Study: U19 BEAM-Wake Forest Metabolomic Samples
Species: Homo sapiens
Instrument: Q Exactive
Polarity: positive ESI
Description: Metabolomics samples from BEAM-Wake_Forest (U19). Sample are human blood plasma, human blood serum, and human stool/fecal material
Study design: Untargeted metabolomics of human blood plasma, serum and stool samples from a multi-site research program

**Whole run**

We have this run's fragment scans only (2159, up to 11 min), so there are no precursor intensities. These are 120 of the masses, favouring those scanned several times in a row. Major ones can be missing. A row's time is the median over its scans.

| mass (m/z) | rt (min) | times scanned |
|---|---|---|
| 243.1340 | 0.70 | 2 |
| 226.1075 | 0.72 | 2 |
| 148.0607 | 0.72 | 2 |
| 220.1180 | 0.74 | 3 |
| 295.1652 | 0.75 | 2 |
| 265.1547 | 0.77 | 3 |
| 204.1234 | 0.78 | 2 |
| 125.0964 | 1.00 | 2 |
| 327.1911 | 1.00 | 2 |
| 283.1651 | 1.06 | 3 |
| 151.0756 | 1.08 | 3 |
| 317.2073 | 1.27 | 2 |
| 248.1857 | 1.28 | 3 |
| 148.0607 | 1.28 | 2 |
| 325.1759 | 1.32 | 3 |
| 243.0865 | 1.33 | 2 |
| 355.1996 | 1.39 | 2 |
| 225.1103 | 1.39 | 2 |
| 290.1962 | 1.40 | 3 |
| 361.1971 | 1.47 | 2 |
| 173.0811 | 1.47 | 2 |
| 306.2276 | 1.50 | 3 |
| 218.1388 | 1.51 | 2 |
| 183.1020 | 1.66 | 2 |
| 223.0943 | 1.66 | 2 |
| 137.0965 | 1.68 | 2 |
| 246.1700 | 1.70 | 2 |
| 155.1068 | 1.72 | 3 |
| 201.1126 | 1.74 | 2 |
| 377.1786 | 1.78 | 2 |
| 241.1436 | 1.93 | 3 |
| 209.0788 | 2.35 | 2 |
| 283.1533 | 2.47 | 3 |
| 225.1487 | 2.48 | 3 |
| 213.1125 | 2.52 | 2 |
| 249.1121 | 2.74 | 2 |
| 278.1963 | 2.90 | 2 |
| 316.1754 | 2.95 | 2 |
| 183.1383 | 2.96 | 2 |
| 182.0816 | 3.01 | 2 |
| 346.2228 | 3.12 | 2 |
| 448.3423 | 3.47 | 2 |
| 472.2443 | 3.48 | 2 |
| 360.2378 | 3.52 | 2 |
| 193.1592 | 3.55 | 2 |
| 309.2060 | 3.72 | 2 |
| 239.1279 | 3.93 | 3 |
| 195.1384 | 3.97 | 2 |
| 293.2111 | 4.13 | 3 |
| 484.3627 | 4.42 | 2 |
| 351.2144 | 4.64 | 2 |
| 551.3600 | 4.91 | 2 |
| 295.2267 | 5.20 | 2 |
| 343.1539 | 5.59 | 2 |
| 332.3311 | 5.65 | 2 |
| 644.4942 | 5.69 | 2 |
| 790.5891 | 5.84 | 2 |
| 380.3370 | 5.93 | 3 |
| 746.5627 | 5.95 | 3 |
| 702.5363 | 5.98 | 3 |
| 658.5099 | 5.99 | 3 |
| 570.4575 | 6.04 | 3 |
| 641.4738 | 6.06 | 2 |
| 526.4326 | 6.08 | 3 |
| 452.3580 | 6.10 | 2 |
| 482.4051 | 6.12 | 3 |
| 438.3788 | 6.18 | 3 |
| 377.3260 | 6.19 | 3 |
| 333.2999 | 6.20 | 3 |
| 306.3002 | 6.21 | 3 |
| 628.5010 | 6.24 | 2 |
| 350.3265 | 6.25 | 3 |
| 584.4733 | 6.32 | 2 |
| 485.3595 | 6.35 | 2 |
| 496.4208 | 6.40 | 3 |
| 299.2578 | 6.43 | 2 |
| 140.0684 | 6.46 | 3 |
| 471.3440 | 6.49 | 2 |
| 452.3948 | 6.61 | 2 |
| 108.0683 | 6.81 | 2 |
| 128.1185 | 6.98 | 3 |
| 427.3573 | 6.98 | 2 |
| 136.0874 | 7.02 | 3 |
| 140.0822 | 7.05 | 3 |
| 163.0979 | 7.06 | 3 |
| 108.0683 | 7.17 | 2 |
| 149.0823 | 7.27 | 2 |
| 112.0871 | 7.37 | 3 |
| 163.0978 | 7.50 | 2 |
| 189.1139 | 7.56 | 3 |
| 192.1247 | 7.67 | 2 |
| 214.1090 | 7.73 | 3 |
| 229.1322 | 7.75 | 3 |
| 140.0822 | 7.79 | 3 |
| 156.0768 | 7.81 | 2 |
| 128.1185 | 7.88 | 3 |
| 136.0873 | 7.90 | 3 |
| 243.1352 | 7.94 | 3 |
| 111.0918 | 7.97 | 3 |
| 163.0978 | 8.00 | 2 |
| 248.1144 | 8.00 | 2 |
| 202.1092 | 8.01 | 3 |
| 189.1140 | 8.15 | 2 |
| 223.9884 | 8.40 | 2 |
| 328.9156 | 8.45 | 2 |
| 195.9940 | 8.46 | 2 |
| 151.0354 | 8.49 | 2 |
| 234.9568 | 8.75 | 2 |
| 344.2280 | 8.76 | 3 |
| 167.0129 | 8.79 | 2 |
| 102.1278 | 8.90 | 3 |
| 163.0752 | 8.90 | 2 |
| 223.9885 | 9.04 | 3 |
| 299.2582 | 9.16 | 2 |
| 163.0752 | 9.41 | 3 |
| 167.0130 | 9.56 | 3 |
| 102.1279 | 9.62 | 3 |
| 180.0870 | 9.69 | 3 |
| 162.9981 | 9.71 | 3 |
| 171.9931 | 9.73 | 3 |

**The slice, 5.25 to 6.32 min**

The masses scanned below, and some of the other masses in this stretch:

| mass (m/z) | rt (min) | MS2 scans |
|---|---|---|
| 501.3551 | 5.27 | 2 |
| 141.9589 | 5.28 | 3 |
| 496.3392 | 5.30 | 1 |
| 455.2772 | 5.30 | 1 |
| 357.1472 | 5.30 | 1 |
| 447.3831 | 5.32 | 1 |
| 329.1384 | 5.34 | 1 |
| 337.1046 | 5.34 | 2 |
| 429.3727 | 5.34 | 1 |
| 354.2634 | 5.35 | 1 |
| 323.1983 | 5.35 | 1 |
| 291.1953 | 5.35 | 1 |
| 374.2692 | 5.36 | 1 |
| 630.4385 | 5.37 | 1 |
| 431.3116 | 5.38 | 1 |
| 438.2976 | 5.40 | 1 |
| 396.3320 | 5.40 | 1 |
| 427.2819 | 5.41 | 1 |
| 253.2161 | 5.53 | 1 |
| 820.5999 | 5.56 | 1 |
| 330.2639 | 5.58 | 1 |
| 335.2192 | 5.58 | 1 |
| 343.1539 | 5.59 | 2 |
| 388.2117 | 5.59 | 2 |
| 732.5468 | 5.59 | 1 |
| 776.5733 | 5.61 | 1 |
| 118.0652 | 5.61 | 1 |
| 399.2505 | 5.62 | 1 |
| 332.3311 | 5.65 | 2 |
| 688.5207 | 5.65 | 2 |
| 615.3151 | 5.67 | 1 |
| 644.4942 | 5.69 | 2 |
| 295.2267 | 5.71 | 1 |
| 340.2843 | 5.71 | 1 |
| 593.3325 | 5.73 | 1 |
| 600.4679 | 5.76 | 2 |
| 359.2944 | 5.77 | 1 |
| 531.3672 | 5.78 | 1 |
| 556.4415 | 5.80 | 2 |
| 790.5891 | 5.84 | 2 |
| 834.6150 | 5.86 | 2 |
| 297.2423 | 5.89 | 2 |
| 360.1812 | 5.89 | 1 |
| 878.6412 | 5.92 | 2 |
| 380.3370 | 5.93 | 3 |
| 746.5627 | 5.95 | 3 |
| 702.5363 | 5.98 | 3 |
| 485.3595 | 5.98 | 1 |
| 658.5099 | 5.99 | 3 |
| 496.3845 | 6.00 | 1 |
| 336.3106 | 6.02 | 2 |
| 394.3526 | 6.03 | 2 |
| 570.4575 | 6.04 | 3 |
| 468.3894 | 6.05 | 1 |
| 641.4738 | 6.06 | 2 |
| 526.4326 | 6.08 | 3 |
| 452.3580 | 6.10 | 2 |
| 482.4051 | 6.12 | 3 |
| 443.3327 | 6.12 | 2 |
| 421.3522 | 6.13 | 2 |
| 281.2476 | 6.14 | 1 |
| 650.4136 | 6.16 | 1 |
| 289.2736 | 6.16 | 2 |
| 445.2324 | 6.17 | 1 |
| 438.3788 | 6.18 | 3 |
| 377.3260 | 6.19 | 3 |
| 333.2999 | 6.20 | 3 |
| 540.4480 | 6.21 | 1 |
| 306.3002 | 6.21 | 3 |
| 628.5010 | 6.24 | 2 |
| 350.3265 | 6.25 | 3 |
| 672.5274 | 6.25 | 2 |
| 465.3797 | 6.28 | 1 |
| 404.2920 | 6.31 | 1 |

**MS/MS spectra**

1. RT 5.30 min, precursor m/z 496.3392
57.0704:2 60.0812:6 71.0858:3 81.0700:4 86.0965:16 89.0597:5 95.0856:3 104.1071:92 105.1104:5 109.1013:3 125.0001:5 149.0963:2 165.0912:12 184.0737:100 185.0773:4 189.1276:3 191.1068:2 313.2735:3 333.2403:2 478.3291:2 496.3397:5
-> Lipid: LPC 16:0 (C24H50NO7P, [M+H]+). Branching and the place of the chain on the backbone are not determined.
Assigned peaks:
  496.3397 C24H51NO7P+ (precursor)
  184.0737 C5H15NO4P+
  165.0912 C10H13O2+
  125.0001 C2H6O4P+
  104.1071 C5H14NO+
  86.0965 C5H12N+
  60.0812 C3H10N+

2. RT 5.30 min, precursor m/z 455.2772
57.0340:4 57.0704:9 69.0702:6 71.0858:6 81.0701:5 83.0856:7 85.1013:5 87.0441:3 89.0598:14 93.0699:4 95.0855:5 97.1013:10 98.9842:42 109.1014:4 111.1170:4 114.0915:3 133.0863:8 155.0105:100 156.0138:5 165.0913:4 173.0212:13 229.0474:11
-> Ion formula C21H44O8P+; adduct and structure open. Likely class: Glycerophospholipids.
Assigned peaks:
  229.0474 C6H14O7P+
  173.0212 C3H10O6P+
  155.0105 C3H8O5P+
  133.0863 C6H13O3+
  98.9842 H4O4P+
  97.1013 C7H13+
  95.0855 C7H11+
  89.0598 C4H9O2+
  85.1013 C6H13+
  83.0856 C6H11+
  81.0701 C6H9+
  71.0858 C5H11+
  69.0702 C5H9+
  57.0704 C4H9+

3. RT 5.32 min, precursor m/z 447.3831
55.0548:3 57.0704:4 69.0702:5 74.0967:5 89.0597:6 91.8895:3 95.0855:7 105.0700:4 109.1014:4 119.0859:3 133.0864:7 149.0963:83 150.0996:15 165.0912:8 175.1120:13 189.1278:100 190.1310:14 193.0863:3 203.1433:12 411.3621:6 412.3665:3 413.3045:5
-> Likely formula C29H50O3 ([M+H]+, ion C29H51O3+). Likely class: Prenol lipids.
Assigned peaks:
  411.3621 C29H47O+
  203.1433 C14H19O+
  189.1278 C13H17O+
  175.1120 C12H15O+
  165.0912 C10H13O2+
  149.0963 C10H13O+
  105.0700 C8H9+
  95.0855 C7H11+
  69.0702 C5H9+

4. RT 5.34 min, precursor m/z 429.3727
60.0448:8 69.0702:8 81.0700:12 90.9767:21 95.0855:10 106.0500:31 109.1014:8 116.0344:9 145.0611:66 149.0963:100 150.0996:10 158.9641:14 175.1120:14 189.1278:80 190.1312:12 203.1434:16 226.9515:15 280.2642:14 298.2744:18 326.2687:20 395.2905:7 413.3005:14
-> Ion formula C29H49O2+; adduct and structure open. This scan alone may not settle the call. Much of the strong signal is not assigned to this ion.

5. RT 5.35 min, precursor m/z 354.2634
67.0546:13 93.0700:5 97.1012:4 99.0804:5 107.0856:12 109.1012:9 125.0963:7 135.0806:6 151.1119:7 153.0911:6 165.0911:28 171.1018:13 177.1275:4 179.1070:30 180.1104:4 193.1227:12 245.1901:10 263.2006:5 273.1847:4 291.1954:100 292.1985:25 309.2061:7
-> Likely formula C20H32O4 ([M+NH4]+, ion C20H36NO4+). Likely class: Fatty Acyls.
Chance of each structure for C20H32O4 [M+NH4]+:
  CCCCCc1ccc(C(=O)CCCCCCCC(=O)OCC)o1 (in silico), p=11%
  not listed, p=89%
Assigned peaks:
  309.2061 C18H29O4+
  291.1954 C18H27O3+
  273.1847 C18H25O2+
  263.2006 C17H27O2+
  245.1901 C17H25O+
  193.1227 C12H17O2+
  179.1070 C11H15O2+
  177.1275 C12H17O+
  171.1018 C9H15O3+
  165.0911 C10H13O2+
  153.0911 C9H13O2+
  151.1119 C10H15O+
  135.0806 C9H11O+
  125.0963 C8H13O+
  109.1012 C8H13+
  107.0856 C8H11+
  99.0804 C6H11O+
  93.0700 C7H9+
  67.0546 C5H7+

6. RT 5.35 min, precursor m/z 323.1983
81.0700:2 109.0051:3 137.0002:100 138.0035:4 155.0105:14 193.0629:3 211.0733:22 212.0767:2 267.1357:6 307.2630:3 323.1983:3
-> [M+H]+ of C15H31O5P, probably butyl 3-dibutoxyphosphorylpropanoate, CCCCOC(=O)CCP(=O)(OCCCC)OCCCC. Likely class: Organic phosphonic acids and derivatives.
Chance of each structure for C15H31O5P [M+H]+:
  butyl 3-dibutoxyphosphorylpropanoate, CCCCOC(=O)CCP(=O)(OCCCC)OCCCC, p=73%
  not listed, p=27%
Assigned peaks:
  323.1983 C15H32O5P+ (precursor)
  267.1357 C11H24O5P+
  211.0733 C7H16O5P+
  155.0105 C3H8O5P+
  137.0002 C3H6O4P+

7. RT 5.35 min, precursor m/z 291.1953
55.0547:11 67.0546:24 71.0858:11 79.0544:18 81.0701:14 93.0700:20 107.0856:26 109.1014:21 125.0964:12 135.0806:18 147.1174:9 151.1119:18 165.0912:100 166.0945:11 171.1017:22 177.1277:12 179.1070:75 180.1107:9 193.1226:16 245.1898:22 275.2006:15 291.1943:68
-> Ion formula C18H27O3+; adduct and structure open.
Assigned peaks:
  291.1943 C18H27O3+ (precursor)
  245.1898 C17H25O+
  193.1226 C12H17O2+
  179.1070 C11H15O2+
  177.1277 C12H17O+
  171.1017 C9H15O3+
  165.0912 C10H13O2+
  151.1119 C10H15O+
  147.1174 C11H15+
  135.0806 C9H11O+
  125.0964 C8H13O+
  109.1014 C8H13+
  107.0856 C8H11+
  93.0700 C7H9+
  81.0701 C6H9+
  79.0544 C6H7+
  71.0858 C5H11+
  67.0546 C5H7+
  55.0547 C4H7+

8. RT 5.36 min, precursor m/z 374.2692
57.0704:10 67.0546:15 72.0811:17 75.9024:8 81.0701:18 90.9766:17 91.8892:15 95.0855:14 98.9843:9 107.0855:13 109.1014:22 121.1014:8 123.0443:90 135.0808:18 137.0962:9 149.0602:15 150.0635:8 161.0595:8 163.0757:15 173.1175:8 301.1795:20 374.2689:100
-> Likely formula C23H35NO3 ([M+H]+, ion C23H36NO3+).
Chance of each structure for C23H35NO3 [M+H]+:
  CC(C)CNC(=O)C=CCCCCCCCCC=Cc1ccc(O)c(O)c1 (in silico), p=19%
  not listed, p=81%
Assigned peaks:
  374.2689 C23H36NO3+ (precursor)
  301.1795 C19H25O3+
  173.1175 C9H17O3+
  163.0757 C10H11O2+
  161.0595 C10H9O2+
  149.0602 C9H9O2+
  137.0962 C9H13O+
  135.0808 C9H11O+
  123.0443 C7H7O2+
  121.1014 C9H13+
  109.1014 C8H13+
  107.0855 C8H11+
  95.0855 C7H11+
  81.0701 C6H9+
  72.0811 C4H10N+
  67.0546 C5H7+
  57.0704 C4H9+

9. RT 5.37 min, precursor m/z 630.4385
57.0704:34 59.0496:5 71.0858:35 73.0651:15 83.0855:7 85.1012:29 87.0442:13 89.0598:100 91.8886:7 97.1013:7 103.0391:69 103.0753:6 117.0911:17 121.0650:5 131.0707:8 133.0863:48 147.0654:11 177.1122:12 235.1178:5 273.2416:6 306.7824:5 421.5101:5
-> Small ions: 147.0654 C6H11O4+, 133.0863 C6H13O3+, 131.0707 C6H11O3+, 117.0911 C6H13O2+, 103.0753 C5H11O2+, 103.0391 C4H7O3+, 97.1013 C7H13+, 89.0598 C4H9O2+, 87.0442 C4H7O2+, 85.1012 C6H13+, 83.0855 C6H11+, 73.0651 C4H9O+, 71.0858 C5H11+, 59.0496 C3H7O+, 57.0704 C4H9+. Often a marker: 133.0863 (polyethylene glycol unit), 89.0598 (polyethylene glycol unit); isomers are possible.

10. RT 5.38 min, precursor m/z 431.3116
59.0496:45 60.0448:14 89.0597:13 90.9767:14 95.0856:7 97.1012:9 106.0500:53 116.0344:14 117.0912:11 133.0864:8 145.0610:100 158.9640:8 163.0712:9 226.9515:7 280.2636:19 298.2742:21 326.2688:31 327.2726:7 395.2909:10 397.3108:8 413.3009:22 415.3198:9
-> Likely formula C22H42N2O6 ([M+H]+, ion C22H43N2O6+). Likely class: Carboxylic acids and derivatives.
Assigned peaks:
  413.3009 C22H41N2O5+
  395.2909 C22H39N2O4+
  326.2688 C19H36NO3+
  298.2742 C18H36NO2+
  280.2636 C18H34NO+
  163.0712 C5H11N2O4+
  145.0610 C5H9N2O3+
  117.0912 C6H13O2+
  116.0344 C4H6NO3+
  106.0500 C3H8NO3+
  97.1012 C7H13+
  95.0856 C7H11+
  60.0448 C2H6NO+
  59.0496 C3H7O+

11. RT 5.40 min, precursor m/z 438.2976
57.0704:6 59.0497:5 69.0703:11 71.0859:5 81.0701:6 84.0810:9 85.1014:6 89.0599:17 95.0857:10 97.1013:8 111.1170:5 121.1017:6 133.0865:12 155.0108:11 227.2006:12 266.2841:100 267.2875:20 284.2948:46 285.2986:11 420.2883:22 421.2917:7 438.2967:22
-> Likely the lipid LPE O-16:1 (C21H44NO6P, [M+H]+). This scan alone may not settle the call.
Assigned peaks:
  438.2967 C21H45NO6P+ (precursor)
  420.2883 C21H43NO5P+
  284.2948 C18H38NO+
  266.2841 C18H36N+
  227.2006 C14H27O2+
  155.0108 C3H8O5P+
  121.1017 C9H13+
  111.1170 C8H15+
  97.1013 C7H13+
  95.0857 C7H11+
  85.1014 C6H13+
  84.0810 C5H10N+
  81.0701 C6H9+
  71.0859 C5H11+
  69.0703 C5H9+
  59.0497 C3H7O+
  57.0704 C4H9+

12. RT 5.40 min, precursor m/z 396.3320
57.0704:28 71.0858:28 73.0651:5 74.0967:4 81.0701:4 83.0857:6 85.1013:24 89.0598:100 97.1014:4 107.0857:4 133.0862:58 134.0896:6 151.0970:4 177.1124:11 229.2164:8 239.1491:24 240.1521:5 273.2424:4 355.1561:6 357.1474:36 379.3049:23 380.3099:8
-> Tentatively 2-[2-[2-[2-(2-decoxyethoxy)ethoxy]ethoxy]ethoxy]ethanol, CCCCCCCCCCOCCOCCOCCOCCOCCO or a related isomer (C20H42O6, [M+NH4]+).
Assigned peaks:
  379.3049 C20H43O6+
  239.1491 C10H23O6+
  177.1124 C8H17O4+
  151.0970 C6H15O4+
  133.0862 C6H13O3+
  97.1014 C7H13+
  89.0598 C4H9O2+
  85.1013 C6H13+
  83.0857 C6H11+
  73.0651 C4H9O+
  71.0858 C5H11+
  57.0704 C4H9+

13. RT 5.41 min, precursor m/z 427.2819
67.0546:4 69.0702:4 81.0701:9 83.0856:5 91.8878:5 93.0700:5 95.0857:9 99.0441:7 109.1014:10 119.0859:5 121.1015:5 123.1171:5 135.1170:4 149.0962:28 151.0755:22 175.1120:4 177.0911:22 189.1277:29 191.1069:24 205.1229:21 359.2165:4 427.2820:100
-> Tentative composition C20H44O7P+. Another ion of the same compound would help confirm this.
Assigned peaks:
  427.2820 C20H44O7P+ (precursor)
  205.1229 C13H17O2+
  191.1069 C12H15O2+
  189.1277 C13H17O+
  177.0911 C11H13O2+
  175.1120 C12H15O+
  151.0755 C9H11O2+
  149.0962 C10H13O+
  135.1170 C10H15+
  123.1171 C9H15+
  121.1015 C9H13+
  119.0859 C9H11+
  109.1014 C8H13+
  99.0441 C5H7O2+
  95.0857 C7H11+
  93.0700 C7H9+
  83.0856 C6H11+
  81.0701 C6H9+
  69.0702 C5H9+
  67.0546 C5H7+

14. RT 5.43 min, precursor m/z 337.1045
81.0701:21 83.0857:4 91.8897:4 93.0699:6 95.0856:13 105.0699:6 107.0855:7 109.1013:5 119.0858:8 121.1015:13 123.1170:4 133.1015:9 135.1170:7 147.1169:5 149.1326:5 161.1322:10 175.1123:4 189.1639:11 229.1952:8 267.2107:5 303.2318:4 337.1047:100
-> Likely formula C18H18O5 ([M+Na]+, ion C18H18NaO5+).
Assigned peaks:
  337.1047 C18H18NaO5+ (precursor)
  175.1123 C12H15O+
  147.1169 C11H15+
  135.1170 C10H15+
  133.1015 C10H13+
  121.1015 C9H13+
  119.0858 C9H11+
  109.1013 C8H13+
  107.0855 C8H11+
  105.0699 C8H9+
  95.0856 C7H11+
  93.0699 C7H9+
  83.0857 C6H11+
  81.0701 C6H9+

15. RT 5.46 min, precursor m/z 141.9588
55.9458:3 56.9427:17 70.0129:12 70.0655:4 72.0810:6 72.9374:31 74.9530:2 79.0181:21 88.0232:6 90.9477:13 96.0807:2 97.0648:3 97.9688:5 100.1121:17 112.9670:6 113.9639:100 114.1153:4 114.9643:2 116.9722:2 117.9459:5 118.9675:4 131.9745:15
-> Reads as inorganic or metal-containing ion.

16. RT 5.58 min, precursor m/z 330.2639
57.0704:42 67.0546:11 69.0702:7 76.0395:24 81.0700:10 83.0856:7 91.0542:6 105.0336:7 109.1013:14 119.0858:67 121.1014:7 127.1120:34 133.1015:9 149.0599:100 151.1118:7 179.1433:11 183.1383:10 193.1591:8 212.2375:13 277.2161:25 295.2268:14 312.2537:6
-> Ion formula C18H36NO4+; adduct and structure open.
Assigned peaks:
  312.2537 C18H34NO3+
  295.2268 C18H31O3+
  277.2161 C18H29O2+
  212.2375 C14H30N+
  183.1383 C11H19O2+
  179.1433 C12H19O+
  151.1118 C10H15O+
  149.0599 C9H9O2+
  133.1015 C10H13+
  127.1120 C8H15O+
  121.1014 C9H13+
  119.0858 C9H11+
  109.1013 C8H13+
  105.0336 C7H5O+
  91.0542 C7H7+
  83.0856 C6H11+
  81.0700 C6H9+
  76.0395 C2H6NO2+
  69.0702 C5H9+
  67.0546 C5H7+
  57.0704 C4H9+

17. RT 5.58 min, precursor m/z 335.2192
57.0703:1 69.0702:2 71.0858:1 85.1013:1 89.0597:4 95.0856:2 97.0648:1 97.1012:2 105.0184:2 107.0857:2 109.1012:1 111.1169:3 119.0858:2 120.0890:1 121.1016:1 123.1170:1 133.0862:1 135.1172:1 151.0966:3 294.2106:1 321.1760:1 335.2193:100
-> Ion formula C18H32NaO4+; adduct and structure open. Another ion of the same compound would help confirm this.
Assigned peaks:
  335.2193 C18H32NaO4+ (precursor)
  151.0966 C6H15O4+
  135.1172 C10H15+
  123.1170 C9H15+
  121.1016 C9H13+
  119.0858 C9H11+
  111.1169 C8H15+
  109.1012 C8H13+
  107.0857 C8H11+
  105.0184 C3H5O4+
  97.1012 C7H13+
  97.0648 C6H9O+
  95.0856 C7H11+
  85.1013 C6H13+
  71.0858 C5H11+
  69.0702 C5H9+
  57.0703 C4H9+

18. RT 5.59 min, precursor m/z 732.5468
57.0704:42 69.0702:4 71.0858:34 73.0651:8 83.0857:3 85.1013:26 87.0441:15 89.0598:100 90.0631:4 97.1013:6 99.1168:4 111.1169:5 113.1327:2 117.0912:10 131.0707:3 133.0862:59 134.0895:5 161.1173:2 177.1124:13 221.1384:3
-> Likely formula C36H74O13 ([M+NH4]+, ion C36H78NO13+). Likely class: Organooxygen compounds.
Chance of each structure for C36H74O13 [M+NH4]+:
  CCCCCCCCCCCCOCCOCCOCCOCCOCCOCCOCCOCCOCCOCCOCCOCCO, p=46%
  not listed, p=54%
Assigned peaks:
  177.1124 C8H17O4+
  133.0862 C6H13O3+
  117.0912 C6H13O2+
  111.1169 C8H15+
  99.1168 C7H15+
  97.1013 C7H13+
  89.0598 C4H9O2+
  87.0441 C4H7O2+
  85.1013 C6H13+
  73.0651 C4H9O+
  71.0858 C5H11+
  69.0702 C5H9+
  57.0704 C4H9+

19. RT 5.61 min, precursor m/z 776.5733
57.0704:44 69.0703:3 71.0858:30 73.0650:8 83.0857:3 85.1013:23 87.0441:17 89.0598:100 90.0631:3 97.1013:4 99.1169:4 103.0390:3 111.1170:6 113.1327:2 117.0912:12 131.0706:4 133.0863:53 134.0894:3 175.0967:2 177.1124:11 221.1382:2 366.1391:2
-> Likely formula C38H78O14 ([M+NH4]+, ion C38H82NO14+). Likely class: Organooxygen compounds.
Chance of each structure for C38H78O14 [M+NH4]+:
  CCCCCCCCCCCCOCCOCCOCCOCCOCCOCCOCCOCCOCCOCCOCCOCCOCCO, p=47%
  not listed, p=53%
Assigned peaks:
  177.1124 C8H17O4+
  133.0863 C6H13O3+
  117.0912 C6H13O2+
  111.1170 C8H15+
  97.1013 C7H13+
  89.0598 C4H9O2+
  87.0441 C4H7O2+
  85.1013 C6H13+
  73.0650 C4H9O+
  71.0858 C5H11+
  57.0704 C4H9+

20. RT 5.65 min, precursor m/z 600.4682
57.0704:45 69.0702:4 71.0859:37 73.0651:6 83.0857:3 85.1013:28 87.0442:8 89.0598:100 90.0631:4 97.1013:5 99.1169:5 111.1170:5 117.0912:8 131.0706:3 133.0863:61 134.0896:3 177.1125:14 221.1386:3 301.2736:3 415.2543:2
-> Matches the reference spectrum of Polidocanol. Formula C30H62O10, ion [M+NH4]+, structure CCCCCCCCCCCCOCCOCCOCCOCCOCCOCCOCCOCCOCCO. Branching and double-bond position are not determined by this spectrum. (Organic oxygen compounds / Organooxygen compounds).
Assigned peaks:
  301.2736 C18H37O3+
  221.1386 C10H21O5+
  177.1125 C8H17O4+
  133.0863 C6H13O3+
  131.0706 C6H11O3+
  117.0912 C6H13O2+
  111.1170 C8H15+
  99.1169 C7H15+
  97.1013 C7H13+
  89.0598 C4H9O2+
  87.0442 C4H7O2+
  85.1013 C6H13+
  83.0857 C6H11+
  73.0651 C4H9O+
  71.0859 C5H11+
  69.0702 C5H9+
  57.0704 C4H9+

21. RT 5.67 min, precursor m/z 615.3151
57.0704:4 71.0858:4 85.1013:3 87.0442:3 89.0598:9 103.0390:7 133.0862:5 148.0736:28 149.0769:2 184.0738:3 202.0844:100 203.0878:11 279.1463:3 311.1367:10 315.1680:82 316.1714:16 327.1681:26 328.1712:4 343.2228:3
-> Likely formula C33H44N4O6 ([M+Na]+, ion C33H44N4NaO6+). Likely class: Tetrapyrroles and derivatives.
Chance of each structure for C33H44N4O6 [M+Na]+:
  C=CC1=C(C)C(Cc2[nH]c(CC3=C(CCC(=O)O)C(C)C(=CC4NC(=O)C(C)C4CC)N3)c(CCC(=O)O)c2C)NC1=O, p=14%
  not listed, p=86%
Assigned peaks:
  327.1681 C17H24N2NaO3+
  315.1680 C16H24N2NaO3+
  311.1367 C16H20N2NaO3+
  202.0844 C10H13NNaO2+
  148.0736 C7H11NNaO+
  103.0390 C4H7O3+

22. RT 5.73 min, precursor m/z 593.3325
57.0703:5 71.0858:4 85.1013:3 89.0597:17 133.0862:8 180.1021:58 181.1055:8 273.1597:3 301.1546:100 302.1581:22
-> Elutes with scan 21, and together they fit one molecule, C33H44N4O6, as [M+Na]+ there and [M+H]+ here. So this ion is probably C33H45N4O6+.
Assigned peaks:
  301.1546 C17H21N2O3+
  180.1021 C10H14NO2+
  71.0858 C5H11+
  57.0703 C4H9+

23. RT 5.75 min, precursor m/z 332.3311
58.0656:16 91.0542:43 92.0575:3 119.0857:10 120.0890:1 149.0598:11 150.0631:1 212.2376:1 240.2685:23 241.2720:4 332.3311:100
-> [M]+ of C23H42N: Benzyl-dimethyl-tetradecylammonium, CCCCCCCCCCCCCC[N+](C)(C)Cc1ccccc1, or an isomer much like it. Likely class: Benzene and substituted derivatives.
Assigned peaks:
  332.3311 C23H42N+ (precursor)
  240.2685 C16H34N+
  119.0857 C9H11+
  91.0542 C7H7+
  58.0656 C3H8N+

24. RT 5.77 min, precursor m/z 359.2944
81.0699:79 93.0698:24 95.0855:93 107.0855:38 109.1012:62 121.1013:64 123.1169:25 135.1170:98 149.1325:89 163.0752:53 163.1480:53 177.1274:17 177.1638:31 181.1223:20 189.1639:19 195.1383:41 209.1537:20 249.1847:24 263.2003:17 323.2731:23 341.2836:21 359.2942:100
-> C24H40O3, seen as [M+H-H2O]+. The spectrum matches Lithocholic acid, C12CCC3CC(O)CCC3(C)C1CCC1(C)C(C(C)CCC(=O)O)CCC21 (MSI level 2). Compound class: Lipids and lipid-like molecules > Steroids and steroid derivatives.
Assigned peaks:
  359.2942 C24H39O2+ (precursor)
  341.2836 C24H37O+
  323.2731 C24H35+
  263.2003 C17H27O2+
  249.1847 C16H25O2+
  209.1537 C13H21O2+
  195.1383 C12H19O2+
  189.1639 C14H21+
  181.1223 C11H17O2+
  177.1638 C13H21+
  177.1274 C12H17O+
  163.1480 C12H19+
  149.1325 C11H17+
  135.1170 C10H15+
  123.1169 C9H15+
  121.1013 C9H13+
  109.1012 C8H13+
  107.0855 C8H11+
  95.0855 C7H11+
  93.0698 C7H9+
  81.0699 C6H9+

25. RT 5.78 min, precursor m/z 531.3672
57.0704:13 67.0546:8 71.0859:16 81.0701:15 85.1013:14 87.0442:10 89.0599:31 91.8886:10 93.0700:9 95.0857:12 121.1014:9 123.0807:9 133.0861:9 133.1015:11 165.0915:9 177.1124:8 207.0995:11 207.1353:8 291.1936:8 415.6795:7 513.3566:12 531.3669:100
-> Losses from the precursor: H2O to 513.3566. Small ions: 165.0915 C10H13O2+, 133.1015 C10H13+, 133.0861 C6H13O3+, 123.0807 C8H11O+, 121.1014 C9H13+, 95.0857 C7H11+, 93.0700 C7H9+, 89.0599 C4H9O2+, 87.0442 C4H7O2+, 85.1013 C6H13+, 81.0701 C6H9+, 71.0859 C5H11+, 67.0546 C5H7+, 57.0704 C4H9+. Often a marker: 133.0861 (polyethylene glycol unit), 89.0599 (polyethylene glycol unit); isomers are possible. Tentative formulas, best first: C30H52NaO6+, score 0.14.

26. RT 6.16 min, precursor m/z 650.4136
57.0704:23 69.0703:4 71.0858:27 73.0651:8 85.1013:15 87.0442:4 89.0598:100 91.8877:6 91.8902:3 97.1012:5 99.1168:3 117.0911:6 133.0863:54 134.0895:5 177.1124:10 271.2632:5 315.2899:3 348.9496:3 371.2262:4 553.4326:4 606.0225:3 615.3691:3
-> Likely formula C29H60O12S ([M+NH4]+, ion C29H64NO12S+).
Chance of each structure for C29H60O12S [M+NH4]+:
  CCCCCCCCCCCCCOCCOCCOCCOCCOCCOCCOCCOCCOS(=O)(=O)O, p=48%
  not listed, p=52%
Assigned peaks:
  553.4326 C29H61O9+
  271.2632 C17H35O2+
  177.1124 C8H17O4+
  133.0863 C6H13O3+
  117.0911 C6H13O2+
  97.1012 C7H13+
  89.0598 C4H9O2+
  87.0442 C4H7O2+
  85.1013 C6H13+
  73.0651 C4H9O+
  71.0858 C5H11+
  57.0704 C4H9+

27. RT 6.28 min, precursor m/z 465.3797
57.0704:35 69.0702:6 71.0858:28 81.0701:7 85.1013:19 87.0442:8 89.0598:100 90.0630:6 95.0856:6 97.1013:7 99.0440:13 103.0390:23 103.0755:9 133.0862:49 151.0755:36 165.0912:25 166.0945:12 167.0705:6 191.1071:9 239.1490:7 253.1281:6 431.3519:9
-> Likely formula C25H52O7 ([M+H]+, ion C25H53O7+).
Assigned peaks:
  253.1281 C10H21O7+
  239.1490 C10H23O6+
  191.1071 C12H15O2+
  167.0705 C9H11O3+
  165.0912 C10H13O2+
  151.0755 C9H11O2+
  103.0755 C5H11O2+
  103.0390 C4H7O3+
  99.0440 C5H7O2+
  97.1013 C7H13+
  95.0856 C7H11+
  87.0442 C4H7O2+
  85.1013 C6H13+
  81.0701 C6H9+
  71.0858 C5H11+
  69.0702 C5H9+
  57.0704 C4H9+

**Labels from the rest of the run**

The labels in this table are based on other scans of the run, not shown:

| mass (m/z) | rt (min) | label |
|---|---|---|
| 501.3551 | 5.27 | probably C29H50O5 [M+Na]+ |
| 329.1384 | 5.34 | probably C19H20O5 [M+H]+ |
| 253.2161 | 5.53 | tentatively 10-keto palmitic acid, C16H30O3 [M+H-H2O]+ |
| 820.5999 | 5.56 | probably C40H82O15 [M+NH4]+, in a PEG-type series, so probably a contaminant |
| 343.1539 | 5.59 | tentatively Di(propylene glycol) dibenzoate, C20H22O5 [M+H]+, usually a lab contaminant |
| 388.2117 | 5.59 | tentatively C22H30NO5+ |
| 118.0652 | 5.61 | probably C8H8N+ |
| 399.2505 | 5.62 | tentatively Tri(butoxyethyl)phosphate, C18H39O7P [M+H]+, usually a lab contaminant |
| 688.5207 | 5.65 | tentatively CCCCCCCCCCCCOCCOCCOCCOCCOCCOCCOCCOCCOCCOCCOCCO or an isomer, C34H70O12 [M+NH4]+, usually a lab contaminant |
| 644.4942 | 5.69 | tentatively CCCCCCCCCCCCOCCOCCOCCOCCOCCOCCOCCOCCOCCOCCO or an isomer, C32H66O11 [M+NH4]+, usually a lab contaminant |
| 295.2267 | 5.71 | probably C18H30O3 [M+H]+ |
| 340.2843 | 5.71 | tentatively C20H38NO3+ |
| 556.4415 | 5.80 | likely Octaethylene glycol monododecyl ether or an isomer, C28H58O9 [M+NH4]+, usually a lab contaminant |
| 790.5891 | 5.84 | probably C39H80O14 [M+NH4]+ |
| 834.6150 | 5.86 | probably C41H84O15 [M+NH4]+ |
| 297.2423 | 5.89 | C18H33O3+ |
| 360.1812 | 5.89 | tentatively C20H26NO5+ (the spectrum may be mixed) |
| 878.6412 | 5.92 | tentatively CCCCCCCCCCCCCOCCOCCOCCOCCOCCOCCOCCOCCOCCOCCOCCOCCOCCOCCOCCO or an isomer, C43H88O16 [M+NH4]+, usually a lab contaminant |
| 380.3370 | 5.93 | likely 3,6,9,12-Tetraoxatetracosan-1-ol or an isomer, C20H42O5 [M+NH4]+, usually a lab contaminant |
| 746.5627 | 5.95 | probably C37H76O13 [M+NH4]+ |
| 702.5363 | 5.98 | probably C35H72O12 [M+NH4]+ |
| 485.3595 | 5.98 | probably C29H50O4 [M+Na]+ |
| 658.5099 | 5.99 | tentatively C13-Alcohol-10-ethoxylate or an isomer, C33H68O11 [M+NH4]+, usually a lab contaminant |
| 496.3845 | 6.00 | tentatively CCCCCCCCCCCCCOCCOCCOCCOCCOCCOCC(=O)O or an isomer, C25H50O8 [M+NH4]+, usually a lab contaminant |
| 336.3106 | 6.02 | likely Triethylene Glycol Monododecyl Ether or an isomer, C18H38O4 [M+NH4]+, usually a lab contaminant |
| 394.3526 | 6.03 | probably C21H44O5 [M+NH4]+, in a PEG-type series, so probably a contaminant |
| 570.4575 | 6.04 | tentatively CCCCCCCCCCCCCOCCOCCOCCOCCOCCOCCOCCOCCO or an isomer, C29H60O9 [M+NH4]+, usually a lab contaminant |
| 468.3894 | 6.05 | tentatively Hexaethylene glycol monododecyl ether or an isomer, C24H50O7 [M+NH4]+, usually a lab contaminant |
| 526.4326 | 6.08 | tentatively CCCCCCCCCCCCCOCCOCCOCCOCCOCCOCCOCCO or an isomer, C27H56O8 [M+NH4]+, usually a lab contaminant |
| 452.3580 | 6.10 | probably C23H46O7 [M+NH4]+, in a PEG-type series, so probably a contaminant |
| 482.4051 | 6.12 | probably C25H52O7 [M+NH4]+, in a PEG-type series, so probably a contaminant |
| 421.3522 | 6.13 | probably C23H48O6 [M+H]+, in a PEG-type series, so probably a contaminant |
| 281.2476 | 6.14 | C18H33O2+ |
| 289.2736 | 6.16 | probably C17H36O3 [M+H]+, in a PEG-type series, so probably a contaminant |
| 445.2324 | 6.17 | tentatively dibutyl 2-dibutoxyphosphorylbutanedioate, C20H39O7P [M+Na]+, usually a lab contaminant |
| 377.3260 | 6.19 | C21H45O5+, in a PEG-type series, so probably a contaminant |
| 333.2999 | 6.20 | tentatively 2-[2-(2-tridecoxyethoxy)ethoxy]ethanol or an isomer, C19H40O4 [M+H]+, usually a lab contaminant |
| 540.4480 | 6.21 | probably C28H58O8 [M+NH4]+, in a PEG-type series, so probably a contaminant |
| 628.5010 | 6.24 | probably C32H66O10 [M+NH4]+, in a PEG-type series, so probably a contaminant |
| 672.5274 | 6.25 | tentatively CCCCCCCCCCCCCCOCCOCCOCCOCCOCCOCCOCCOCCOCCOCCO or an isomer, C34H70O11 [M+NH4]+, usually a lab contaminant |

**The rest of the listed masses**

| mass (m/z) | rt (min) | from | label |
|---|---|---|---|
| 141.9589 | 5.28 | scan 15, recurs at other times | probably an inorganic or metal-containing ion (perhaps background, or a peak's tail) |
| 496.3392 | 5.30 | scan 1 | LPC 16:0, C24H50NO7P [M+H]+ |
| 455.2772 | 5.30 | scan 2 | C21H44O8P+ |
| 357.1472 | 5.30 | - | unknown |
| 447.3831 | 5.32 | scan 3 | probably C29H50O3 [M+H]+ |
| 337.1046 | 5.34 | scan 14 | probably C18H18O5 [M+Na]+ |
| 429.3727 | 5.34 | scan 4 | probably C29H49O2+ (the spectrum may be mixed) |
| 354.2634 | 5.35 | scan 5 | probably C20H32O4 [M+NH4]+ |
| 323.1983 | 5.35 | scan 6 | likely butyl 3-dibutoxyphosphorylpropanoate, C15H31O5P [M+H]+, usually a lab contaminant |
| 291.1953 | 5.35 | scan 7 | C18H27O3+ |
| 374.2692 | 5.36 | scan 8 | probably C23H35NO3 [M+H]+ |
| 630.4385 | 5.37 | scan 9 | unknown |
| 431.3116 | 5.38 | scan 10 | probably C22H42N2O6 [M+H]+ |
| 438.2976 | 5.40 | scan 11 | likely LPE O-16:1, C21H44NO6P [M+H]+ |
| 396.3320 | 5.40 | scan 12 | tentatively 2-[2-[2-[2-(2-decoxyethoxy)ethoxy]ethoxy]ethoxy]ethanol or an isomer, C20H42O6 [M+NH4]+, usually a lab contaminant |
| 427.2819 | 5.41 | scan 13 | tentatively C20H44O7P+ |
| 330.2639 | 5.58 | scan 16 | C18H36NO4+ |
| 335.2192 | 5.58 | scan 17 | probably C18H32NaO4+ |
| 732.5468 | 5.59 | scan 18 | probably C36H74O13 [M+NH4]+, in a PEG-type series, so probably a contaminant |
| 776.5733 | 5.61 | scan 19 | probably C38H78O14 [M+NH4]+, in a PEG-type series, so probably a contaminant |
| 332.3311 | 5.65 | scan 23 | Benzyl-dimethyl-tetradecylammonium or an isomer, C23H42N [M]+, usually a lab contaminant |
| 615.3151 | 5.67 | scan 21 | probably C33H44N4O6 [M+Na]+ |
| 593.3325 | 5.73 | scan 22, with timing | probably [M+H]+ of the molecule that gives 615.3151 (C33H44N4O6) |
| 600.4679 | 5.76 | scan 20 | putatively Polidocanol or an isomer, C30H62O10 [M+NH4]+, usually a lab contaminant |
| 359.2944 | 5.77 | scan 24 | putatively Lithocholic acid, C24H40O3 [M+H-H2O]+ |
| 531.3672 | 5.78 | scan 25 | unknown |
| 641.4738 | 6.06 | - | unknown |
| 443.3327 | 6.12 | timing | probably [M+Na]+ of the molecule that gives 421.3522 (C23H48O6), in a PEG-type series, so probably a contaminant |
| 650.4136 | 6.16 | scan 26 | probably C29H60O12S [M+NH4]+ |
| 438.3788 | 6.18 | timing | probably [M+NH4]+ of the molecule that gives 421.3522 (C23H48O6), in a PEG-type series, so probably a contaminant |
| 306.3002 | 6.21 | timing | probably [M+NH4]+ of the molecule that gives 289.2736 (C17H36O3), in a PEG-type series, so probably a contaminant |
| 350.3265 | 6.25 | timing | probably [M+NH4]+ of the molecule that gives 333.2999 (tentatively 2-[2-(2-tridecoxyethoxy)ethoxy]ethanol or an isomer), usually a lab contaminant |
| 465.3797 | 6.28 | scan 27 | probably C25H52O7 [M+H]+, in a PEG-type series, so probably a contaminant |
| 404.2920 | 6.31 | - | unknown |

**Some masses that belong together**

- At 5.67 min, 2 masses probably come from one molecule, C33H44N4O6: 615.3151 [M+Na]+ and 593.3325 [M+H]+.
- At 6.13 min, 3 masses probably come from one molecule, C23H48O6, in a PEG-type series, so probably a contaminant: 421.3522 [M+H]+, 443.3327 [M+Na]+ and 438.3788 [M+NH4]+.
- At 6.16 min, 2 masses probably come from one molecule, C17H36O3, in a PEG-type series, so probably a contaminant: 289.2736 [M+H]+ and 306.3002 [M+NH4]+.
- At 6.20 min, 2 masses probably come from one molecule, tentatively 2-[2-(2-tridecoxyethoxy)ethoxy]ethanol or an isomer (C19H40O4), usually a lab contaminant: 333.2999 [M+H]+ and 350.3265 [M+NH4]+.